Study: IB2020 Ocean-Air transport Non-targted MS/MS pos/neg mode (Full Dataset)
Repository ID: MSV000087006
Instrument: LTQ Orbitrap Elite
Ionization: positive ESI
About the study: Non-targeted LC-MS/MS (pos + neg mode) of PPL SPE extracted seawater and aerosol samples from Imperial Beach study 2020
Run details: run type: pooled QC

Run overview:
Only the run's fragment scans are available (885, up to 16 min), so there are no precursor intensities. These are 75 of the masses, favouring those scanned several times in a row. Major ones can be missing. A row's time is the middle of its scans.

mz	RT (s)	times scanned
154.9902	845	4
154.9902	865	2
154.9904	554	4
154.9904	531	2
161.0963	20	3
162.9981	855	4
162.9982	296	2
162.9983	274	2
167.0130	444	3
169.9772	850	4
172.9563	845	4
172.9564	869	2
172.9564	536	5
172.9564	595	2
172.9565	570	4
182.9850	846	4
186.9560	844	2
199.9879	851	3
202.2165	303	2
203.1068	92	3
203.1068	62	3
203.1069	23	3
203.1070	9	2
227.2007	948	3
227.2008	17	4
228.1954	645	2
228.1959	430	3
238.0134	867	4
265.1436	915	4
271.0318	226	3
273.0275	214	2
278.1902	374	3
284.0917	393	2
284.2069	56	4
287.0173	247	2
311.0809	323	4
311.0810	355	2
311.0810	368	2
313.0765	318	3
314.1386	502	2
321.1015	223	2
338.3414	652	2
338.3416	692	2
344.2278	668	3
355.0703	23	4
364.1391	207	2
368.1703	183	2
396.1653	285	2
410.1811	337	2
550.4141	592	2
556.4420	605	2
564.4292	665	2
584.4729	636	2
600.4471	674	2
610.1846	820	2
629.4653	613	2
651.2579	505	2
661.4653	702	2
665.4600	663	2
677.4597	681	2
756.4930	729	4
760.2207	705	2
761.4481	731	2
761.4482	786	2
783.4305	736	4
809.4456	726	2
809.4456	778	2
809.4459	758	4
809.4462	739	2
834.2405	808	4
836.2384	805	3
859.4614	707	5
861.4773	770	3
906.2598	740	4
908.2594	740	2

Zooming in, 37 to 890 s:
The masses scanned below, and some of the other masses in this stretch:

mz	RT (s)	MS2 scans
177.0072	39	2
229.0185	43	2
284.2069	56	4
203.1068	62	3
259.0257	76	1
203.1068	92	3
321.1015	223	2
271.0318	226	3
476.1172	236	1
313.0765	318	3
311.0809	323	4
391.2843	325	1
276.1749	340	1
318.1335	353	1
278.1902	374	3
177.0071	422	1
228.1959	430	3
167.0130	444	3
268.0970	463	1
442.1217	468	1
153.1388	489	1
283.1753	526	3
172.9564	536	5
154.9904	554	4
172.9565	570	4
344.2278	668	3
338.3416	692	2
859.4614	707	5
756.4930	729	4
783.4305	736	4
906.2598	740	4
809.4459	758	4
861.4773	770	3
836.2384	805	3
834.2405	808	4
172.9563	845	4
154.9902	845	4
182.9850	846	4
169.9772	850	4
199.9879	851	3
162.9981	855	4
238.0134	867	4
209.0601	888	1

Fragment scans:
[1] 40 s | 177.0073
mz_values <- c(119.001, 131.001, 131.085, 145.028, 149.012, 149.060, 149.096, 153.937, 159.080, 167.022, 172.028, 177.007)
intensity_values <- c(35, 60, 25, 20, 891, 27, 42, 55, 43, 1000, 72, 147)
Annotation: Reads as metal adduct ion.

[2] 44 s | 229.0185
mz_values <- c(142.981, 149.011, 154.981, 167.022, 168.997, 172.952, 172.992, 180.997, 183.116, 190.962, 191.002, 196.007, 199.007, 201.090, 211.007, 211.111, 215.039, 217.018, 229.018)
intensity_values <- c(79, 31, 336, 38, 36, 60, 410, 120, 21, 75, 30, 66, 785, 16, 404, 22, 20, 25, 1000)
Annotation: Losses from the precursor: H2O to 211.007, CH2O to 199.007. Ranked ion formulas (unconfirmed): C11H11Cl2O+ 0.42. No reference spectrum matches.

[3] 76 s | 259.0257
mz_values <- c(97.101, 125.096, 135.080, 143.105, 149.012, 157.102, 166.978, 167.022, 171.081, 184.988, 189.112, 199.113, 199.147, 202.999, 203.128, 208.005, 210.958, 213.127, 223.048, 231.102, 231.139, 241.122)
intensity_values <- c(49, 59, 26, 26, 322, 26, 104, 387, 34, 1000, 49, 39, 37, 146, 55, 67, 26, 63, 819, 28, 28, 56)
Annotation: Reads as metal adduct ion.

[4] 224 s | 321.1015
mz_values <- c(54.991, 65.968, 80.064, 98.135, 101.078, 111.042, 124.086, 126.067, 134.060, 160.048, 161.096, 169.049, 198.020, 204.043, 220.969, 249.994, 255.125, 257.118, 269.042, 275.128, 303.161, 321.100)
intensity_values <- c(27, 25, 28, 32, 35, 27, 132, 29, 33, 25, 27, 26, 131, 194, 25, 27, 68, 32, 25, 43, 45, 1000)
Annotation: Tentatively N4-Acetylsulfamethazine, CC(=O)Nc1ccc(S(=O)(=O)Nc2nc(C)cc(C)n2)cc1 (C14H16N4O3S, [M+H]+). Likely class: Benzene and substituted derivatives.
Candidates for C14H16N4O3S [M+H]+, with the chance of each: N4-Acetylsulfamethazine, CC(=O)Nc1ccc(S(=O)(=O)Nc2nc(C)cc(C)n2)cc1, p=51%; CC(=O)Nc1ccc(S(=O)(=O)Nc2cc(C)nc(C)n2)cc1, p=12%; none of these, p=37%
Fragment ions: 321.100 C14H17N4O3S+ (precursor); 204.043 C6H10N3O3S+; 198.020 C8H8NO3S+; 169.049 C9H5N4+; 161.096 C11H13O+; 134.060 C8H8NO+; 124.086 C6H10N3+; 111.042 C4H5N3O+•

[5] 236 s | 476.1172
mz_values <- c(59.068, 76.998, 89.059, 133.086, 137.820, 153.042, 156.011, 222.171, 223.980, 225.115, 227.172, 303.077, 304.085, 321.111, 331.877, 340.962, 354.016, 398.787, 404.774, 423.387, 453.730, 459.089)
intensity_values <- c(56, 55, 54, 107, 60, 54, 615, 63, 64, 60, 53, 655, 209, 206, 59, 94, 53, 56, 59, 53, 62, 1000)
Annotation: Ion C19H22N7O4S2+, likely [M+H]+ of C19H21N7O4S2; structure open. Likely class: Benzene and substituted derivatives.
Candidates for C19H21N7O4S2 [M+H]+, with the chance of each: Cc1cc(C)nc(NS(=O)(=O)c2ccc(NC(N)=NS(=O)(=O)c3ccc(N)cc3)cc2)n1 (in silico), p=20%; none of these, p=80%
Fragment ions: 459.089 C19H19N6O4S2+ (NH3 lost); 321.111 C13H17N6O2S+; 156.011 C6H6NO2S+

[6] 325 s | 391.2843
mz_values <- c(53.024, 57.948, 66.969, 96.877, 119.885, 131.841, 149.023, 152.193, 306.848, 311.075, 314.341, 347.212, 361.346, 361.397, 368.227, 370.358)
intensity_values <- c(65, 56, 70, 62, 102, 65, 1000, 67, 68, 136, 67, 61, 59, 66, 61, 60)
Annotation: Ion C24H39O4+, likely [M+H]+ of C24H38O4; structure open. Likely class: Benzene and substituted derivatives.
Candidates for C24H38O4 [M+H]+, with the chance of each: Diisooctyl phthalate, CC(C)CCCCCOC(=O)c1ccccc1C(=O)OCCCCCC(C)C, p=6%; Dioctyl Phthalate, CCCCCCCCOC(=O)c1ccccc1C(=O)OCCCCCCCC, p=5%; Di-n-2-propylpentylphthalate, CCCC(CCC)COC(=O)c1ccccc1C(=O)OCC(CCC)CCC, p=5%; none of these, p=84%
Fragment ions: 149.023 C8H5O3+

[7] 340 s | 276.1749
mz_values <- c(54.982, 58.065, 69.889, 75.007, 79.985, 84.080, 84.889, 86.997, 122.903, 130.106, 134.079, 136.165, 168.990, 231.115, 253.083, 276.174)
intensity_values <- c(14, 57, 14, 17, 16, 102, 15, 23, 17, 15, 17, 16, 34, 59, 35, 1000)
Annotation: [M+H]+ of C20H21N; a weak lead is cyclobenzaprine, CN(C)CCC=C1c2ccccc2C=Cc2ccccc21 or something close to it.

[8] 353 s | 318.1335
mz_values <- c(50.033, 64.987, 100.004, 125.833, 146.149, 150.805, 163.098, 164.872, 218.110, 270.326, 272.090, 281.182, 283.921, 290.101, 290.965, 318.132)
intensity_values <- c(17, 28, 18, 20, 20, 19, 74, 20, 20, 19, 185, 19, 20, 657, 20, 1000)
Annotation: Ion C17H20NO5+, likely [M+H]+ of C17H19NO5; structure open.
Fragment ions: 318.132 C17H20NO5+ (precursor); 290.101 C15H16NO5+ (C2H4 lost); 272.090 C15H14NO4+ (C2H6O lost); 163.098 C10H13NO+•

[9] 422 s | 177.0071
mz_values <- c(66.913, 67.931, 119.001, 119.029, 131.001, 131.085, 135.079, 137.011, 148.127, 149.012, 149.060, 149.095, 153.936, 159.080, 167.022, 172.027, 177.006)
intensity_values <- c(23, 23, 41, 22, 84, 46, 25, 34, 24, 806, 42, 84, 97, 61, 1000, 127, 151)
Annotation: Reads as metal adduct ion.

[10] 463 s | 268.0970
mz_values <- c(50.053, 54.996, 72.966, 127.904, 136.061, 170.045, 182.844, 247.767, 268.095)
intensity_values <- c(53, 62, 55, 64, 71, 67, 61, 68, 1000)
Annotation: Tentative composition C16H14NO3+. A better scan would help confirm this.

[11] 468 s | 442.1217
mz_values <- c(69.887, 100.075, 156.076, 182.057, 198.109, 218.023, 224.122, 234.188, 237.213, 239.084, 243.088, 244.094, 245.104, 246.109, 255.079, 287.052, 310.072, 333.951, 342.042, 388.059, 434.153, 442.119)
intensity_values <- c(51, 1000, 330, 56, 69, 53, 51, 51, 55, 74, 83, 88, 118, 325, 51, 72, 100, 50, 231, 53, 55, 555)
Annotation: Fragments with one fitting formula: 156.076 C6H10N3O2+, 100.075 C5H10NO+. No formula scored well. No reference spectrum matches.

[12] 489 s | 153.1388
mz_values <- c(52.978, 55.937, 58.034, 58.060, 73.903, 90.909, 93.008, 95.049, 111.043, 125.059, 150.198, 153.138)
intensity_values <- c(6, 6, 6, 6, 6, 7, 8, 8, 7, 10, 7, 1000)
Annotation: Tentative composition C9H17N2+. A better scan would help confirm this.

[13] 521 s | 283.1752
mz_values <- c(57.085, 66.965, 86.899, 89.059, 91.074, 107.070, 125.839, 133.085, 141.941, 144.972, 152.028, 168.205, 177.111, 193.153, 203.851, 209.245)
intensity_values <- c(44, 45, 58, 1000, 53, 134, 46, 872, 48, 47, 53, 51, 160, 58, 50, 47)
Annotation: [M+H]+ of C12H26O7; probably Hexaethylene glycol, OCCOCCOCCOCCOCCOCCO or a near isomer. Likely class: Organooxygen compounds.
Candidates for C12H26O7 [M+H]+, with the chance of each: Hexaethylene glycol, OCCOCCOCCOCCOCCOCCO, p=40%; none of these, p=60%
Fragment ions: 177.111 C8H17O4+; 133.085 C6H13O3+; 107.070 C4H11O3+; 89.059 C4H9O2+

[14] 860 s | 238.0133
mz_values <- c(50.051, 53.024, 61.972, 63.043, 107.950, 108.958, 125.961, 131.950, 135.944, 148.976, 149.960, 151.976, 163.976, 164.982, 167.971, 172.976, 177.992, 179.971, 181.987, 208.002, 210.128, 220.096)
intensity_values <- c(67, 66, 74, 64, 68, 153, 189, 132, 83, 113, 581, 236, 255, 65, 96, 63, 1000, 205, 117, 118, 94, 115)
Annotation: Reads as inorganic or metal-containing ion.

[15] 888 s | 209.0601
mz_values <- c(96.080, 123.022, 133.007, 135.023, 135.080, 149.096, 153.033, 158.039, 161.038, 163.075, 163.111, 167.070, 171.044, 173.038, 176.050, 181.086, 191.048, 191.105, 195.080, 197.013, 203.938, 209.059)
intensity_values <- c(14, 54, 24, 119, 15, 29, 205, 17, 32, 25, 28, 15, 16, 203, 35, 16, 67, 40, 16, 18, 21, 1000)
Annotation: Losses from the precursor: H2O to 191.048, 2 H2O to 173.038. Ranked ion formulas (unconfirmed): C14H9O2+ 0.94. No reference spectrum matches.

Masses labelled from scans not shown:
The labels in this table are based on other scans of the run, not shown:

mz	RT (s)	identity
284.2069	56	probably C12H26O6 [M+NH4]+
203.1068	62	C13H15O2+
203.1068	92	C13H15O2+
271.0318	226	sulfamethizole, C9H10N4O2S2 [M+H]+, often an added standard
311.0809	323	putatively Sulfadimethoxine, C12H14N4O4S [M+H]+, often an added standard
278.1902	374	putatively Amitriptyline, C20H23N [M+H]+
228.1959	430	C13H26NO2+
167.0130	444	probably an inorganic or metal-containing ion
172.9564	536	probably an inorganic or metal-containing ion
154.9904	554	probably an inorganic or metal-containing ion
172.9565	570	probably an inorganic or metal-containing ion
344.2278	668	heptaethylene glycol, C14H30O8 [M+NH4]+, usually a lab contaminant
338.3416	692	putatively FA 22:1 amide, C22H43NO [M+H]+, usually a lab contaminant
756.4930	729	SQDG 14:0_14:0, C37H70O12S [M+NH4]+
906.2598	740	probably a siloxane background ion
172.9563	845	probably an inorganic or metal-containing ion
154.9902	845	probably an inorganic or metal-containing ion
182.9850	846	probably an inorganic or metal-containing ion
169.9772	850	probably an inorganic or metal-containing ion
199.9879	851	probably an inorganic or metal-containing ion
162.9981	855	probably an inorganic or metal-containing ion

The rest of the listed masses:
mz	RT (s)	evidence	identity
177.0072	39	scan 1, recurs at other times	probably a metal adduct ion (perhaps background, or a peak's tail)
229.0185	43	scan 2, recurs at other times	no label (perhaps background, or a peak's tail)
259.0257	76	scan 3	probably a metal adduct ion
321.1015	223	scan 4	tentatively N4-Acetylsulfamethazine, C14H16N4O3S [M+H]+
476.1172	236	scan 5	probably C19H21N7O4S2 [M+H]+
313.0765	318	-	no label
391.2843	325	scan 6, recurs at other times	probably C24H38O4 [M+H]+ (perhaps background, or a peak's tail)
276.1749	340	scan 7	tentatively cyclobenzaprine or an isomer, C20H21N [M+H]+
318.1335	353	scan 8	probably C17H19NO5 [M+H]+
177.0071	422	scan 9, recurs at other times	probably a metal adduct ion (perhaps background, or a peak's tail)
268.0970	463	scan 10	tentatively C16H14NO3+
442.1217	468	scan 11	no label
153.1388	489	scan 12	tentatively C9H17N2+
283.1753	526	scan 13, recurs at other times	likely Hexaethylene glycol or an isomer, C12H26O7 [M+H]+, usually a lab contaminant (perhaps background, or a peak's tail)
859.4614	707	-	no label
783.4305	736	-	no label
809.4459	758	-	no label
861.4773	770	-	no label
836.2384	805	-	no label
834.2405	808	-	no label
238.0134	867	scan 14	probably an inorganic or metal-containing ion
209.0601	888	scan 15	no label